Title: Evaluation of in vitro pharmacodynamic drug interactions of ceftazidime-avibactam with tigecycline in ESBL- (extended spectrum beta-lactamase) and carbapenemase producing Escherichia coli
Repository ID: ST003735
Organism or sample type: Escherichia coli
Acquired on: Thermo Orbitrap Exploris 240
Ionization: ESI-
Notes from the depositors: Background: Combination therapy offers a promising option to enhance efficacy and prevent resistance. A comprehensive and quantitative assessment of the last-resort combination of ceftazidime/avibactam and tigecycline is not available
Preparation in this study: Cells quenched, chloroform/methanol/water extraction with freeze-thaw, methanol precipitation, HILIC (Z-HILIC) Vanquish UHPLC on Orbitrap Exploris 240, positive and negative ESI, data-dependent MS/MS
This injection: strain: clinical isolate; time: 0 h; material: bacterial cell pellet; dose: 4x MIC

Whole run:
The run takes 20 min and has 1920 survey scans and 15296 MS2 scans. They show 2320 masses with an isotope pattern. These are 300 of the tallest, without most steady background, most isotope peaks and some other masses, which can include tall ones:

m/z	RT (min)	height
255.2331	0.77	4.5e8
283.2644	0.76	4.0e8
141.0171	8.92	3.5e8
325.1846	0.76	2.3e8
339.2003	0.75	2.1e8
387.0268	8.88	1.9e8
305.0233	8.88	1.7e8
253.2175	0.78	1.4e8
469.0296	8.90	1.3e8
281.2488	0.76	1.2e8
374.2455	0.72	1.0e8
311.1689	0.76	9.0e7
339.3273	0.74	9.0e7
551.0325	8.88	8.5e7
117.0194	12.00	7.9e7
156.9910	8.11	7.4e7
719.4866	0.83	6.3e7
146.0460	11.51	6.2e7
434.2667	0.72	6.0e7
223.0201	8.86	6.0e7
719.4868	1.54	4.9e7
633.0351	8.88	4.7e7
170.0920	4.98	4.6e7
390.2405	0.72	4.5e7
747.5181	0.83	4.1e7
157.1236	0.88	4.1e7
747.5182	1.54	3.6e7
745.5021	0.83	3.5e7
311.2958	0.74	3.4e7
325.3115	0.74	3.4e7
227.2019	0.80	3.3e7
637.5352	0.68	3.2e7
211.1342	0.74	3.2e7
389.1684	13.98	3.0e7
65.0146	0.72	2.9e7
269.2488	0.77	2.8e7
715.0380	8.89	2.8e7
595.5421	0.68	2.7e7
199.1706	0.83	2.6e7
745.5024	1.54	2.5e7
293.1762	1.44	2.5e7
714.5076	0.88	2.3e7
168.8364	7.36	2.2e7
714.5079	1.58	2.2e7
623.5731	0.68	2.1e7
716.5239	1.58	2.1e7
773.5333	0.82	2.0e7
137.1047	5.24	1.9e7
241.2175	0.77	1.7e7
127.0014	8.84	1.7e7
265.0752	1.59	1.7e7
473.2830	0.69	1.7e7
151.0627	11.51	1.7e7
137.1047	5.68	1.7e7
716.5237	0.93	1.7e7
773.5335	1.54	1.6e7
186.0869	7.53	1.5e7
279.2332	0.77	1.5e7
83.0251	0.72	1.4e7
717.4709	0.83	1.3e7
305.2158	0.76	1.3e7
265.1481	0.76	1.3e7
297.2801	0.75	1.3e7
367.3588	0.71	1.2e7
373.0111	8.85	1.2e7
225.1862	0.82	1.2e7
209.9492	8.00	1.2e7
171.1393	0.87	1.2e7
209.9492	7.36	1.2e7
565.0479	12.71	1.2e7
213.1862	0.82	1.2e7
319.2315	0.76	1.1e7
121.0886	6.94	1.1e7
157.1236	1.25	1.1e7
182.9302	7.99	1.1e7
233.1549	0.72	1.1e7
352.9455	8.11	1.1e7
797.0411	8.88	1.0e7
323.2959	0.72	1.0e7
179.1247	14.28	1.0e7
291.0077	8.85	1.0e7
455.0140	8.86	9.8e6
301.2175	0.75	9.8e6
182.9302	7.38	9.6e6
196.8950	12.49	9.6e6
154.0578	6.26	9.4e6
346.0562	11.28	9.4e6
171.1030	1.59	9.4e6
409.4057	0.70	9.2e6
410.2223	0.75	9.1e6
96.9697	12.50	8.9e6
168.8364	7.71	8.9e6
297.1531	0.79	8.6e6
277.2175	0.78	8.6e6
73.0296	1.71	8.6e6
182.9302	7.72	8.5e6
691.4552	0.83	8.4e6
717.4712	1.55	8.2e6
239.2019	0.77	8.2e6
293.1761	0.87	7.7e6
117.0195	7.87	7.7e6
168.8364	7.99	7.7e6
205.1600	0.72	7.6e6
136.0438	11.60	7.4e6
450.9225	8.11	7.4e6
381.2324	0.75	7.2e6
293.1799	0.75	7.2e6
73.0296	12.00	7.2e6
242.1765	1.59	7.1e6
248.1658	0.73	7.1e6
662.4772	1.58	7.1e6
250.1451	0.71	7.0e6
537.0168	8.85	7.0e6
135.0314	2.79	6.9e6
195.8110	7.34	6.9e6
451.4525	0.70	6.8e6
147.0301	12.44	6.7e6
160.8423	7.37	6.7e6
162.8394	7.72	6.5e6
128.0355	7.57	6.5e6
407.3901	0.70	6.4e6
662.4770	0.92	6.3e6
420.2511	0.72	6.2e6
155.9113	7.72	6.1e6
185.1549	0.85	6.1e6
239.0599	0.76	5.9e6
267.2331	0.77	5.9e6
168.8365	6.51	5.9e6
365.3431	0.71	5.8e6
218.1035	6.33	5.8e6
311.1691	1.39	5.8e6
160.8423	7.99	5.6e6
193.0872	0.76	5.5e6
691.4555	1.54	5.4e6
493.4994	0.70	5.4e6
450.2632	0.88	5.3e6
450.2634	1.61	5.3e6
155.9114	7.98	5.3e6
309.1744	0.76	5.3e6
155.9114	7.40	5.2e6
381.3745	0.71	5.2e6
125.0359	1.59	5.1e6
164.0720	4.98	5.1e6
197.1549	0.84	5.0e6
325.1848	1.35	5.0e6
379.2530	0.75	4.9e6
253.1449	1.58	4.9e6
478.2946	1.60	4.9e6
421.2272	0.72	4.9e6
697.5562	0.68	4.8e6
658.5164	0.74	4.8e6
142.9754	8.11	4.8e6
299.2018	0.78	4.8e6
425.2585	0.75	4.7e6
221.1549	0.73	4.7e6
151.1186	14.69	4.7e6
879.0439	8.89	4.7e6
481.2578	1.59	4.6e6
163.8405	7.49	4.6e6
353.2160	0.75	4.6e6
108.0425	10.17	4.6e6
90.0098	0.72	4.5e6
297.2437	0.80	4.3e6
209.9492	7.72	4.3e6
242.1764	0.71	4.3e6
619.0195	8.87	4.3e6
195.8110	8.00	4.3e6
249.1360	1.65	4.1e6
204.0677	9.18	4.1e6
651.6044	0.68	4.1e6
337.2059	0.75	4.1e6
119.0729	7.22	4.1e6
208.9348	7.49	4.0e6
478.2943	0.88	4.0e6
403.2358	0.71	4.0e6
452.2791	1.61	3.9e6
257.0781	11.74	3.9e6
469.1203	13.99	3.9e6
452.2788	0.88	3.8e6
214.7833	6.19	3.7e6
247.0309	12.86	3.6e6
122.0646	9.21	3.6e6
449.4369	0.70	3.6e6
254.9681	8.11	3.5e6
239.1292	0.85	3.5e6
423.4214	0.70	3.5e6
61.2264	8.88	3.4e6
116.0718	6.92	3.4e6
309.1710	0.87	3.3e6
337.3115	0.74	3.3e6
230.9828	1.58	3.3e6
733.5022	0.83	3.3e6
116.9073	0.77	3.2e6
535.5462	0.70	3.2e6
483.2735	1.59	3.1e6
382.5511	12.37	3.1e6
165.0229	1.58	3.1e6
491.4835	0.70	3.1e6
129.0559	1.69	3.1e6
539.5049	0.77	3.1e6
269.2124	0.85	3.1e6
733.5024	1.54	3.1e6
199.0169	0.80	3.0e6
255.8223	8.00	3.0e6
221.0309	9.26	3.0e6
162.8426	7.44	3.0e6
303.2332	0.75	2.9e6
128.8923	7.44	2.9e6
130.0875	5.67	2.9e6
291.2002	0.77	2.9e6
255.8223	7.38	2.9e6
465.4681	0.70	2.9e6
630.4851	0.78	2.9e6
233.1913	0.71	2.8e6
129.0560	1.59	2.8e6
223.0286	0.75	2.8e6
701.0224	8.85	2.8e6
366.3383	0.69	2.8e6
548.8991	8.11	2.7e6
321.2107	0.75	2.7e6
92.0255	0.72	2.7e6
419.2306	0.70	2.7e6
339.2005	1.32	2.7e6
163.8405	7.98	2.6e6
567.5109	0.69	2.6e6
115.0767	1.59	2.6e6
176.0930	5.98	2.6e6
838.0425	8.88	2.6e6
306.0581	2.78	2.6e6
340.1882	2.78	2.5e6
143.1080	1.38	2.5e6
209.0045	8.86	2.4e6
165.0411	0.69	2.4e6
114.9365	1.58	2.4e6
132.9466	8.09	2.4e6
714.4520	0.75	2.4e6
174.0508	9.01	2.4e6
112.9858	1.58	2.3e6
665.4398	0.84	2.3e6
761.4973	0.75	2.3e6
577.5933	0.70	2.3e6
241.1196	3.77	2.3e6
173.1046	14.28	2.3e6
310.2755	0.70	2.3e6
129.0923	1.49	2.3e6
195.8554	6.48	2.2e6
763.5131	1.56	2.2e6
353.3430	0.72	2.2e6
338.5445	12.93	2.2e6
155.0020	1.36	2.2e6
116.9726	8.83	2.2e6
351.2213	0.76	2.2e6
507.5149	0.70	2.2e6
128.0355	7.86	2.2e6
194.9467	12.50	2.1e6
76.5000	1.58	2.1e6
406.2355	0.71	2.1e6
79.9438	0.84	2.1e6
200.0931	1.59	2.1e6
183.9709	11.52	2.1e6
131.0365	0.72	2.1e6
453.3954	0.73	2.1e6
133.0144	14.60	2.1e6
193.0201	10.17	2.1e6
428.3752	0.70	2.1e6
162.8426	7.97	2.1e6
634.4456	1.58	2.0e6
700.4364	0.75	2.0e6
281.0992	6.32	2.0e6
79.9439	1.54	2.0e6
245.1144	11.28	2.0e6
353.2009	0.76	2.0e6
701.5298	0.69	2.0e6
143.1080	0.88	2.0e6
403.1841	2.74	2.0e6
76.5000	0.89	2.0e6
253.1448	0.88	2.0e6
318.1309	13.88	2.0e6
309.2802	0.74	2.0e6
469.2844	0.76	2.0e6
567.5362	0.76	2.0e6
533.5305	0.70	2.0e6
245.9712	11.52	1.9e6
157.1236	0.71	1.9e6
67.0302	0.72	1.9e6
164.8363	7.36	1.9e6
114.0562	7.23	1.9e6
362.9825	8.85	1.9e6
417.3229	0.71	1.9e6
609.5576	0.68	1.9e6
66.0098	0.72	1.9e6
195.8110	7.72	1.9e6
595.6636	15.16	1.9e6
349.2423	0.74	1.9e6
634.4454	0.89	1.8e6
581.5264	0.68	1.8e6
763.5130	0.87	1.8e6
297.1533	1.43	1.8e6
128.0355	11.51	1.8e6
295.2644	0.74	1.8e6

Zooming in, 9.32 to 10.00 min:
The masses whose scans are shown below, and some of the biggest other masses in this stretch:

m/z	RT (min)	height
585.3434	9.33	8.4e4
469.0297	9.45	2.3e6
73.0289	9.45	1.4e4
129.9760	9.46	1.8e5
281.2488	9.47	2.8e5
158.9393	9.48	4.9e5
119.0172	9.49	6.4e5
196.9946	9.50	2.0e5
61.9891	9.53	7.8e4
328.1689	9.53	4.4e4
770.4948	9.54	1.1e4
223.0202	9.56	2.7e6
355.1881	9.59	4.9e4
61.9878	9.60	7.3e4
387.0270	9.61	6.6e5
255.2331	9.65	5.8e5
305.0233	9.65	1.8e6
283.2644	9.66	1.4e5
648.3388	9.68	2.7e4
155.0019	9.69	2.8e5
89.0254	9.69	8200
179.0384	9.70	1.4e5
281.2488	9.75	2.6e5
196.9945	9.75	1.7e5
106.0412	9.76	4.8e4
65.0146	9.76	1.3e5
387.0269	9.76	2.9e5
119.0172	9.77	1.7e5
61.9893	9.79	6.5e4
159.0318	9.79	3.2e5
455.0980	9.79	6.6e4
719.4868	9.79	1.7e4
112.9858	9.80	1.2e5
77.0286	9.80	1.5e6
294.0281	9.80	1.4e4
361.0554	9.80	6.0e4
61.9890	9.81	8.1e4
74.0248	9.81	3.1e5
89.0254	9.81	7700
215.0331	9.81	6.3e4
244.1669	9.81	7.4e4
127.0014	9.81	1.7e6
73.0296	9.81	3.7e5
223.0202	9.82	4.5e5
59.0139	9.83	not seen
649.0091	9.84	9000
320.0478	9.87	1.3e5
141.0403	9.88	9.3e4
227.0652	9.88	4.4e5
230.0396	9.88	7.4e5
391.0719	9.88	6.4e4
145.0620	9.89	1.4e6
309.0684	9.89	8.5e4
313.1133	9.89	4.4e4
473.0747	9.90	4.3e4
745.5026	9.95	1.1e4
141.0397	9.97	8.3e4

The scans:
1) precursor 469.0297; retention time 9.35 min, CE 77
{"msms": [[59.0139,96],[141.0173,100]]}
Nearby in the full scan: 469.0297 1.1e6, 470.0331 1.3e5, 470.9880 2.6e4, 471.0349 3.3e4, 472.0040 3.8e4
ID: Reads as salt cluster ion (C12H18O12Na5-). (p = 0.73)

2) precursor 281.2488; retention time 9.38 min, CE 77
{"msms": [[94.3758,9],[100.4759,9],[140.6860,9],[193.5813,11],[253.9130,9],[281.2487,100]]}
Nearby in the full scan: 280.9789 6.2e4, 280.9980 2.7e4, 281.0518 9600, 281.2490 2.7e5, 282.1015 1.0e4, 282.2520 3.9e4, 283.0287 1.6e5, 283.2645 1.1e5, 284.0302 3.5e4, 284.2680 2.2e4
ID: Ion formula C18H33O2-; adduct and structure open. This scan alone may not settle the call.

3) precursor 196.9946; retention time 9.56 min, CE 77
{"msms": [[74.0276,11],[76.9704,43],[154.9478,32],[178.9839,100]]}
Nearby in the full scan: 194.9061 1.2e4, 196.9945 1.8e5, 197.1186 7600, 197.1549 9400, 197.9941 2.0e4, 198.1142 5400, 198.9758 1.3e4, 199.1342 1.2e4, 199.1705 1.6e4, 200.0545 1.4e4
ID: Likely inorganic or metal-containing ion. This scan alone may not settle the call. (p = 0.78)

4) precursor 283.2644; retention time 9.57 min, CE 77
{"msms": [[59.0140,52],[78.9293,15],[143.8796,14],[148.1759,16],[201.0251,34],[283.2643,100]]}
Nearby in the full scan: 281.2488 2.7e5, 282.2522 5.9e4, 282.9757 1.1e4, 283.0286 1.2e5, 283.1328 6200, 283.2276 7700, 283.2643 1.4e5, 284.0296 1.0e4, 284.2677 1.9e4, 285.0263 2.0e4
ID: C18H35O2-; most likely C18H36O2 as [M-H]-. No structure assigned. The spectrum may be mixed.

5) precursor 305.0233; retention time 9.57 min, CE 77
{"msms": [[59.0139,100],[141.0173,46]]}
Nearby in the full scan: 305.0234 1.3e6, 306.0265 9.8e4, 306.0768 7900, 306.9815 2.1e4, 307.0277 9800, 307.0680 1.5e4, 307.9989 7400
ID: Reads as salt cluster ion (C8H12O8Na3-). This scan alone may not settle the call. (p = 0.95)

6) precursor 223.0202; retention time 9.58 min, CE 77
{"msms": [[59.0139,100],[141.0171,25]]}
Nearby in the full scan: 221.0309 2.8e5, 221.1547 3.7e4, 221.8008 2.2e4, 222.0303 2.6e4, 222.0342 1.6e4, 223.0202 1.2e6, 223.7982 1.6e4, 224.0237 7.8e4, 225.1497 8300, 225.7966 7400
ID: Reads as salt cluster ion (C6H9O6Na2-). This scan alone may not settle the call. (p = 0.95)

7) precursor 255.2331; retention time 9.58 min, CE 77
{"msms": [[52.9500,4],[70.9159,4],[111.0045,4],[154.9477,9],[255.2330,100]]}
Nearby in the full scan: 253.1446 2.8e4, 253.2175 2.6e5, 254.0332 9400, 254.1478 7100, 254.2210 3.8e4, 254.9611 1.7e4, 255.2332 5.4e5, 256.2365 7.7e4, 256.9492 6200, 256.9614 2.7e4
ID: Ion formula C16H31O2-; adduct and structure open.

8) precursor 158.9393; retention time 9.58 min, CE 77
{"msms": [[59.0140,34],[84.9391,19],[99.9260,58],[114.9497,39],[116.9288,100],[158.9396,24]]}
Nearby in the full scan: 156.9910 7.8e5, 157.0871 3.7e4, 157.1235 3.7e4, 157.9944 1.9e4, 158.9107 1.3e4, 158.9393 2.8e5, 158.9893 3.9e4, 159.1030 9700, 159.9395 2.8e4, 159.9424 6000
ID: Likely inorganic or metal-containing ion. (p = 0.80)

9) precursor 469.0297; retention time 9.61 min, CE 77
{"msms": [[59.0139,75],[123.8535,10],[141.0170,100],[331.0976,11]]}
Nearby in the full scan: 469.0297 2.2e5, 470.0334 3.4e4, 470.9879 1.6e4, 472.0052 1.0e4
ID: Reads as salt cluster ion (C12H18O12Na5-). This scan alone may not settle the call. (p = 0.90)

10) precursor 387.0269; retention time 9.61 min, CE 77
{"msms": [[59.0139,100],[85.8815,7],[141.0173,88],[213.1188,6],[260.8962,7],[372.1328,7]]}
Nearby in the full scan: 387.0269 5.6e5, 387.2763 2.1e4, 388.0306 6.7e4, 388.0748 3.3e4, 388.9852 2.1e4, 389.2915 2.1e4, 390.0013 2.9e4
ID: Reads as salt cluster ion (C10H15O10Na4-). This scan alone may not settle the call. (p = 0.82)

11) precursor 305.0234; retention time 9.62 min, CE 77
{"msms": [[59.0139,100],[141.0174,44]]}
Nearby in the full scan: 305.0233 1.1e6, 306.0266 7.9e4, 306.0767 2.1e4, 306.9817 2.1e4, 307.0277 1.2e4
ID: Reads as salt cluster ion (C8H12O8Na3-). This scan alone may not settle the call. (p = 0.95)

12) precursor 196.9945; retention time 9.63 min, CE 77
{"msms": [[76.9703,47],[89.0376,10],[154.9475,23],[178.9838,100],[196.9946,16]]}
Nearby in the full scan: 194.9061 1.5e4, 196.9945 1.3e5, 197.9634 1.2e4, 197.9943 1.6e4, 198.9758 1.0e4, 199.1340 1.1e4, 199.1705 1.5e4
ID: Likely inorganic or metal-containing ion. This scan alone may not settle the call. (p = 0.78)

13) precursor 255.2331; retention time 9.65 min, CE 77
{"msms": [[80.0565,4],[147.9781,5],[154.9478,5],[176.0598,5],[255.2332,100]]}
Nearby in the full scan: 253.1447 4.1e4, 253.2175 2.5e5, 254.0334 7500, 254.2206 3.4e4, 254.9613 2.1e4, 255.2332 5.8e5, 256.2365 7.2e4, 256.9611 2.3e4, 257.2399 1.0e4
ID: Ion formula C16H31O2-; adduct and structure open.

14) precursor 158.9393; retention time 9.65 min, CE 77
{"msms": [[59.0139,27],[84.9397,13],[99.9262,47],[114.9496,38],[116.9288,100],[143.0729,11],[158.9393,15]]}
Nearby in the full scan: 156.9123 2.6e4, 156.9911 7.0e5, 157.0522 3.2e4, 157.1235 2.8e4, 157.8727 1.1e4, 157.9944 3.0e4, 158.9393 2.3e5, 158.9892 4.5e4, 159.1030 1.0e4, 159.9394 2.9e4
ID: Likely inorganic or metal-containing ion. (p = 0.80)

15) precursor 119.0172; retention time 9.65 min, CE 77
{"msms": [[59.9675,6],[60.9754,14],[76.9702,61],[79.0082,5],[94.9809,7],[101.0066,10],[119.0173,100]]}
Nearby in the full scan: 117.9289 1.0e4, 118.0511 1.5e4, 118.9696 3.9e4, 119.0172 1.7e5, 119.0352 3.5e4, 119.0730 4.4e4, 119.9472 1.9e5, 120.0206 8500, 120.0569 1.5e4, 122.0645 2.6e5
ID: Best ion formula, uncertain: C4H7O2S-. (p = 0.51).
Peak assignments: 60.9754 CHOS- (loss of C3H6O) | 76.9702 CHO2S- (loss of C3H6) | 101.0066 C4H5OS- (loss of H2O) | 119.0173 precursor

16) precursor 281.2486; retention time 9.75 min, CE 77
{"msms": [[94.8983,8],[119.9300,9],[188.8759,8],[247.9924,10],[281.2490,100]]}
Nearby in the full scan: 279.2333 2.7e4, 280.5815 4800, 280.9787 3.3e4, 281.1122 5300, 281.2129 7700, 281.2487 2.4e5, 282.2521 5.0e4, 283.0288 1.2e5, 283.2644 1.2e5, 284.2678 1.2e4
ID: Ion formula C18H33O2-; adduct and structure open.

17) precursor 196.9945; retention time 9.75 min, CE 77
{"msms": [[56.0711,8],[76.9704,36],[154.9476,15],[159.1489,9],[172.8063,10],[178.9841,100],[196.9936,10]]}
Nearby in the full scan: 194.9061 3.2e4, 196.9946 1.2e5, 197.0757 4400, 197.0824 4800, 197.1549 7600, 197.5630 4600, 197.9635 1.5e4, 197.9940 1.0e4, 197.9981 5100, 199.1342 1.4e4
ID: Likely inorganic or metal-containing ion. (p = 0.80)

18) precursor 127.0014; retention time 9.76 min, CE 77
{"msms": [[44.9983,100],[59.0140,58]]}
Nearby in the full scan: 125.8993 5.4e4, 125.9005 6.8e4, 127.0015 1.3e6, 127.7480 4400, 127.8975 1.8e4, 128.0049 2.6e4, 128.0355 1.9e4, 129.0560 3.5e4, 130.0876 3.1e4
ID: Reads as salt cluster ion (C3H4O4Na-). (p = 0.97)

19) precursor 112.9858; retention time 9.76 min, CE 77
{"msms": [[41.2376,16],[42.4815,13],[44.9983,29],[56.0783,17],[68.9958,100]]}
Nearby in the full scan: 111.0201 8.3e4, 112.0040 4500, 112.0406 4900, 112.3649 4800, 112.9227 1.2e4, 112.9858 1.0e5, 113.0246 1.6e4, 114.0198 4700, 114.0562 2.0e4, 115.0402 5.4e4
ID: C2F3O2-; most likely C2HF3O2 as [M-H]-. No structure assigned. (p = 0.93). Class: Carboxylic acids and derivatives.
Peak assignments: 68.9958 CF3- (loss of CO2)
Candidates for C2HF3O2 [M-H]-, with the chance of each: Trifluoroacetic acid, O=C(O)C(F)(F)F 49% | 2,2-difluoro-2-hydroxyacetyl fluoride, O=C(F)C(O)(F)F 10% | 3,3,4-trifluorodioxetane, FC1OOC1(F)F 5% | other 36%

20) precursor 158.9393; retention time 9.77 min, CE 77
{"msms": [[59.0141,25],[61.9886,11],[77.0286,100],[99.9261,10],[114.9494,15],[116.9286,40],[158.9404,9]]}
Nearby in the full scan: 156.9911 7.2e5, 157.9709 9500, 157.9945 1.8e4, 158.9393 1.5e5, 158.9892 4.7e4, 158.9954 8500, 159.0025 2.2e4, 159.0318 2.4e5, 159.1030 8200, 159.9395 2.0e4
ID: Likely inorganic or metal-containing ion. This scan alone may not settle the call. (p = 0.78) The spectrum may be mixed.

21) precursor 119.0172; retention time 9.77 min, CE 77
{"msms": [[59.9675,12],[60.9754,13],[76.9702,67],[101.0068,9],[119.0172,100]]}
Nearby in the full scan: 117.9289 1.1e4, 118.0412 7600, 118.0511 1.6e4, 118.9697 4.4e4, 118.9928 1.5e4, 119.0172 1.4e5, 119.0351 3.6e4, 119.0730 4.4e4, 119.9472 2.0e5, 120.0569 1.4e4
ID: Best ion formula, uncertain: C4H7O2S-. (p = 0.51) The spectrum may be mixed.
Peak assignments: 60.9754 CHOS- (loss of C3H6O) | 76.9702 CHO2S- (loss of C3H6) | 101.0068 C4H5OS- (loss of H2O) | 119.0172 precursor

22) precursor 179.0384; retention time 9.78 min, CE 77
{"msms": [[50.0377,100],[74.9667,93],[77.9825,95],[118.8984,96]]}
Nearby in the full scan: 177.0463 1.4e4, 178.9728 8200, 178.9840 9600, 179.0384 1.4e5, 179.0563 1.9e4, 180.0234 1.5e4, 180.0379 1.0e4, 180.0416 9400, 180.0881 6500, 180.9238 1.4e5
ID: Likely inorganic or metal-containing ion. (p = 0.65)

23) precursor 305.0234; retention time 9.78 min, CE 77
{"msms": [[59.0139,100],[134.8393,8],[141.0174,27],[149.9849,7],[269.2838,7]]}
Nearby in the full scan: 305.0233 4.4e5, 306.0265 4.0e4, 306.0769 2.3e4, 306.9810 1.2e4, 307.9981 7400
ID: Reads as salt cluster ion (C8H12O8Na3-). This scan alone may not settle the call. (p = 0.95)

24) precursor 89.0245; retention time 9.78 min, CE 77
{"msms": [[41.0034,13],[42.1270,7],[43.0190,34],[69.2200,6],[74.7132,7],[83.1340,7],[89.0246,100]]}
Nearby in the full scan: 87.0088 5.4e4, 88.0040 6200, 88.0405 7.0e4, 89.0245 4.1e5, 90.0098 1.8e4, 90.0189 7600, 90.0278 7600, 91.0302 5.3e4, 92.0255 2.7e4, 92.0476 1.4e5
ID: Ion formula C3H5O3-; adduct and structure open. (p = 1.00).
Peak assignments: 41.0034 C2HO- (loss of CH4O2) | 43.0190 C2H3O- (loss of CH2O2) | 89.0246 precursor

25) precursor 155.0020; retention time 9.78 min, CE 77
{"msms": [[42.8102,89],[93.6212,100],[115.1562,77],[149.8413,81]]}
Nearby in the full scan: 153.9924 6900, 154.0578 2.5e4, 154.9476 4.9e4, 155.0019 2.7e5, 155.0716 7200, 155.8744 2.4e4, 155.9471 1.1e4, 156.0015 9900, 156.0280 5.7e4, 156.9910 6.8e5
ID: Best ion formula, uncertain: C3H7O5S-. This scan alone may not settle the call. Much of the strong signal is not assigned to this ion.

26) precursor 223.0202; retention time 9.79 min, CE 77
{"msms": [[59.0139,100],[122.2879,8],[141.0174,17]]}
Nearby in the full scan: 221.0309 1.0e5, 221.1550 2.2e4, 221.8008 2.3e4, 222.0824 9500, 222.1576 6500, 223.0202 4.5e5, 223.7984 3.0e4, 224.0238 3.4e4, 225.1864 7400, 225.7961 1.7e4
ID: Reads as salt cluster ion (C6H9O6Na2-). (p = 0.97)

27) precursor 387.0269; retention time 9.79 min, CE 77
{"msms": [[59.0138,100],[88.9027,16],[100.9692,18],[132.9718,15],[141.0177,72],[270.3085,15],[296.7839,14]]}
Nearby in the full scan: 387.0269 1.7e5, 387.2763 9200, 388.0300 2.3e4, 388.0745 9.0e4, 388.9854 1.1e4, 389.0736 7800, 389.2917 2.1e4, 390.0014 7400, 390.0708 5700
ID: Reads as salt cluster ion (C10H15O10Na4-). This scan alone may not settle the call. (p = 0.85)

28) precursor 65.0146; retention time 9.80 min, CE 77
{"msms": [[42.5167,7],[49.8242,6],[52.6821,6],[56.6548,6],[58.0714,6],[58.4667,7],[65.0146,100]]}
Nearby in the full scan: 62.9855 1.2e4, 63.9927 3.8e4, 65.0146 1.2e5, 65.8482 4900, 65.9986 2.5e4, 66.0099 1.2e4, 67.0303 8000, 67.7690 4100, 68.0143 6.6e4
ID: Ion formula C3HN2-; adduct and structure open. This scan alone may not settle the call.

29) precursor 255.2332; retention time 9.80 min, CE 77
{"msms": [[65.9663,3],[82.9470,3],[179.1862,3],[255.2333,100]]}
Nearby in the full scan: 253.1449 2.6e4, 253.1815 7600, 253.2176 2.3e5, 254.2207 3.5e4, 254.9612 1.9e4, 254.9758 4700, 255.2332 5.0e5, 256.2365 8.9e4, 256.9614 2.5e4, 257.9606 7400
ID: Best ion formula, uncertain: C16H31O2-.

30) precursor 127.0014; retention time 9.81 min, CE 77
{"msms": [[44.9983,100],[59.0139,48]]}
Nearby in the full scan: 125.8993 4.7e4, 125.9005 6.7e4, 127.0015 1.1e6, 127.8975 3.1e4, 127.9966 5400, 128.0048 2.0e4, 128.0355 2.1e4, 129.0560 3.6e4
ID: Reads as salt cluster ion (C3H4O4Na-). (p = 0.97)

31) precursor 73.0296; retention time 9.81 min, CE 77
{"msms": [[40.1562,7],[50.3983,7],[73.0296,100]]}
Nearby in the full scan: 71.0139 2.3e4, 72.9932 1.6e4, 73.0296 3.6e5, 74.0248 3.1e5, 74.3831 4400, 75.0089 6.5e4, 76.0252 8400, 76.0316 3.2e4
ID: Best ion formula, uncertain: C3H5O2-. This scan alone may not settle the call.

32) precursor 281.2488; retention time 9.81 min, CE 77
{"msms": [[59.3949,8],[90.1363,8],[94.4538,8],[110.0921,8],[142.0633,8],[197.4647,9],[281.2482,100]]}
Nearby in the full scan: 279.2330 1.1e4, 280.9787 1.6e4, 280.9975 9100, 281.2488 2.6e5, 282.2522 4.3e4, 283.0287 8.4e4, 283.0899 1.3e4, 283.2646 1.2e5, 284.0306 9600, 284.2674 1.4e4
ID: Ion formula C18H33O2-; adduct and structure open. This scan alone may not settle the call.

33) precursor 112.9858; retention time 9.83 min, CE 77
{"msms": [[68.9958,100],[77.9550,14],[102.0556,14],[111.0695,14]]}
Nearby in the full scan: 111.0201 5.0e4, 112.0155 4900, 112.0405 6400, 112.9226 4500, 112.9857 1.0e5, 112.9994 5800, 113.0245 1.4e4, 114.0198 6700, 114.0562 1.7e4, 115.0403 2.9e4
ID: [M-H]- of C2HF3O2; best candidate, uncertain: Trifluoroacetic acid, O=C(O)C(F)(F)F. (p = 0.54). Class: Carboxylic acids and derivatives.
Peak assignments: 68.9958 CF3- (loss of CO2)
Candidates for C2HF3O2 [M-H]-, with the chance of each: Trifluoroacetic acid, O=C(O)C(F)(F)F 54% | 2,2-difluoro-2-hydroxyacetyl fluoride, O=C(F)C(O)(F)F 12% | 3,3,4-trifluorodioxetane, FC1OOC1(F)F 5% | other 29%

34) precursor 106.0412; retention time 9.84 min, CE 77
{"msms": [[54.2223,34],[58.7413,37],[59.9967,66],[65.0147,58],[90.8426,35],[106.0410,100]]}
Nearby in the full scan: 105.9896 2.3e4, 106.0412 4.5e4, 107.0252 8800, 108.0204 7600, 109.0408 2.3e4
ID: Ion formula C5H4N3-; adduct and structure open. This scan alone may not settle the call. Much of the strong signal is not assigned to this ion.

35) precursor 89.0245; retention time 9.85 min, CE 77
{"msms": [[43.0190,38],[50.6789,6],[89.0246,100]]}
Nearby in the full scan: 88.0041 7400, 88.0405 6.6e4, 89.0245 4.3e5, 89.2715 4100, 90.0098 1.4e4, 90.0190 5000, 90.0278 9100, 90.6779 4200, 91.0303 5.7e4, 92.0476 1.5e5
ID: Ion formula C3H5O3-; adduct and structure open. This scan alone may not settle the call. (p = 0.98).
Peak assignments: 43.0190 C2H3O- (loss of CH2O2) | 89.0246 precursor

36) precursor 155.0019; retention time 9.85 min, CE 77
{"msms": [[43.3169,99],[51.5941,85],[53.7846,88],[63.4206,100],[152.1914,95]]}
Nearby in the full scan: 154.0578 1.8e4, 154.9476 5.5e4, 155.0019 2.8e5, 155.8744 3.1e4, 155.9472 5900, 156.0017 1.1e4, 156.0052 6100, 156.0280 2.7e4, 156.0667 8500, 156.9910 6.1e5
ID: Best ion formula, uncertain: C3H7O5S-. This scan alone may not settle the call. Much of the strong signal is not assigned to this ion.

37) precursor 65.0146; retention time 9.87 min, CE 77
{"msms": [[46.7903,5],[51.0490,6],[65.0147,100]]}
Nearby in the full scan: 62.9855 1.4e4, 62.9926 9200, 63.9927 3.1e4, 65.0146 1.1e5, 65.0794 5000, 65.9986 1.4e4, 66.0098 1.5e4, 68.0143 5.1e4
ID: Ion formula C3HN2-; adduct and structure open. This scan alone may not settle the call.

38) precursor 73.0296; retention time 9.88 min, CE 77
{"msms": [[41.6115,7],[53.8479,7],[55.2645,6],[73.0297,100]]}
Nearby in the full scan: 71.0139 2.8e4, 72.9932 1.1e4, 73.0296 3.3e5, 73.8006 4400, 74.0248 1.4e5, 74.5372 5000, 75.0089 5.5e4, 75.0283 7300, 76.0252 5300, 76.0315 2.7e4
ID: Ion formula C3H5O2-; adduct and structure open. This scan alone may not settle the call.

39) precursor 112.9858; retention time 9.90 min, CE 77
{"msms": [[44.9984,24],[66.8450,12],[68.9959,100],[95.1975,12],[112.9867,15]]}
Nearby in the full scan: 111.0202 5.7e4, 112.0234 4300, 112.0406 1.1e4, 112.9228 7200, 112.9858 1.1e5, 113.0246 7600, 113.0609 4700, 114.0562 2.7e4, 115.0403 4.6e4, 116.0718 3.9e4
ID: Likely Trifluoroacetic acid, O=C(O)C(F)(F)F (C2HF3O2, [M-H]-). (p = 0.81). Class: Carboxylic acids and derivatives.
Peak assignments: 68.9959 CF3- (loss of CO2) | 112.9867 precursor
Candidates for C2HF3O2 [M-H]-, with the chance of each: Trifluoroacetic acid, O=C(O)C(F)(F)F 81% | other 19%

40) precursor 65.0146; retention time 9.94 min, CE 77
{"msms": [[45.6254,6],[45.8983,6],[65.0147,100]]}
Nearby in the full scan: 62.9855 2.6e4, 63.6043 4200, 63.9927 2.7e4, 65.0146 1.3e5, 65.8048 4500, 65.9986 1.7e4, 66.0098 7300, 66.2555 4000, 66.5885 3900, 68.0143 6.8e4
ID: Best ion formula, uncertain: C3HN2-. This scan alone may not settle the call.

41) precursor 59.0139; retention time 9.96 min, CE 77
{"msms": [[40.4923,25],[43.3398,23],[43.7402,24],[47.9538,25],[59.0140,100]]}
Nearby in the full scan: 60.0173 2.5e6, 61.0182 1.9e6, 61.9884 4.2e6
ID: Ion formula C2H3O2-; adduct and structure open. This scan alone may not settle the call.

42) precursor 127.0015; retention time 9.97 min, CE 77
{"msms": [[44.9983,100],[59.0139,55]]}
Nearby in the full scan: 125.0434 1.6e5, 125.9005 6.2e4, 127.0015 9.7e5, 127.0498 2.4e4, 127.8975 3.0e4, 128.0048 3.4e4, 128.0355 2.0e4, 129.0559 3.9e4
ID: Reads as salt cluster ion (C3H4O4Na-). (p = 0.97)

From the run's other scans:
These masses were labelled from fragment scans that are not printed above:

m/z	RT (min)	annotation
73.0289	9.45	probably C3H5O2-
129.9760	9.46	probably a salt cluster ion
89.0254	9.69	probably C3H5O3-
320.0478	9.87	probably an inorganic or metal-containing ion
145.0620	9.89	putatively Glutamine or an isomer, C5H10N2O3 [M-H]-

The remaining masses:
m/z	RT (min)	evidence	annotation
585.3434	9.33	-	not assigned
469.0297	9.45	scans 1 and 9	probably a salt cluster ion
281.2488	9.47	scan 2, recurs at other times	probably C18H33O2- (perhaps background, or a peak's tail)
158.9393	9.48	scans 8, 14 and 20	probably an inorganic or metal-containing ion
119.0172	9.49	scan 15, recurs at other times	tentatively C4H7O2S- (perhaps background, or a peak's tail)
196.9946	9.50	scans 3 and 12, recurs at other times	probably an inorganic or metal-containing ion (perhaps background, or a peak's tail)
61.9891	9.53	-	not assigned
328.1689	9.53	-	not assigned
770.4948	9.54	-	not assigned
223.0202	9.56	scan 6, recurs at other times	probably a salt cluster ion (perhaps background, or a peak's tail)
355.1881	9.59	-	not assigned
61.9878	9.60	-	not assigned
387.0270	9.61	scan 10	probably a salt cluster ion
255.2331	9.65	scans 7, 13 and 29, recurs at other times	probably C16H31O2- (perhaps background, or a peak's tail)
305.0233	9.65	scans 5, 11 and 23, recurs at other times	probably a salt cluster ion (perhaps background, or a peak's tail)
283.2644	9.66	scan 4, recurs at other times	probably C18H36O2 [M-H]- (the spectrum may be mixed) (perhaps background, or a peak's tail)
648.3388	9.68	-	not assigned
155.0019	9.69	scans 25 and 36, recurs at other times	tentatively C3H7O5S- (the spectrum may be mixed) (perhaps background, or a peak's tail)
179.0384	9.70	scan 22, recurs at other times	probably an inorganic or metal-containing ion (perhaps background, or a peak's tail)
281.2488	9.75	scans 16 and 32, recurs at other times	probably C18H33O2- (perhaps background, or a peak's tail)
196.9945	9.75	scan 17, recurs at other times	probably an inorganic or metal-containing ion (perhaps background, or a peak's tail)
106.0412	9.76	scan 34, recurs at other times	probably C5H4N3- (the spectrum may be mixed) (perhaps background, or a peak's tail)
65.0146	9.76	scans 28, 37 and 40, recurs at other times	probably C3HN2- (perhaps background, or a peak's tail)
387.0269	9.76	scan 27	probably a salt cluster ion
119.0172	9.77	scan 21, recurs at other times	tentatively C4H7O2S- (the spectrum may be mixed) (perhaps background, or a peak's tail)
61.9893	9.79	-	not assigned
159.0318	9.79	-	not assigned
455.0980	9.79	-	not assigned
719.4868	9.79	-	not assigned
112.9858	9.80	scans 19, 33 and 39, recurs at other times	likely Trifluoroacetic acid, C2HF3O2 [M-H]-, usually a lab contaminant (perhaps background, or a peak's tail)
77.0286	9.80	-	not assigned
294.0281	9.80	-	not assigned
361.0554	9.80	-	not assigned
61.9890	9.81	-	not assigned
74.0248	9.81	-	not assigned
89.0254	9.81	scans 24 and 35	C3H5O3-
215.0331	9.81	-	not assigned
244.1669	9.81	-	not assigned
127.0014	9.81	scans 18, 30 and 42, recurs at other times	probably a salt cluster ion (perhaps background, or a peak's tail)
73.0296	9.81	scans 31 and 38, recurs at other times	tentatively C3H5O2- (perhaps background, or a peak's tail)
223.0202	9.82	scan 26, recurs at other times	probably a salt cluster ion (perhaps background, or a peak's tail)
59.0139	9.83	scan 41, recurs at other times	probably C2H3O2- (not in the survey scan, so doubtful) (perhaps background, or a peak's tail)
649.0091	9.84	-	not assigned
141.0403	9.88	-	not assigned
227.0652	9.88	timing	probably [M-H+CH3COONa]- of the molecule that gives 145.0620 (putatively Glutamine or an isomer)
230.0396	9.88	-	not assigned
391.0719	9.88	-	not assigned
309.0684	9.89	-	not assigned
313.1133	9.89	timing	probably [2M+Na-2H]- of the molecule that gives 145.0620 (putatively Glutamine or an isomer)
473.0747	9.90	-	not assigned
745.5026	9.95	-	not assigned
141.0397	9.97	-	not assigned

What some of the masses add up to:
- At 9.89 min, 3 masses probably come from one molecule, putatively Glutamine or an isomer (C5H10N2O3): 145.0620 [M-H]-, 227.0652 [M-H+CH3COONa]- and 313.1133 [2M+Na-2H]-.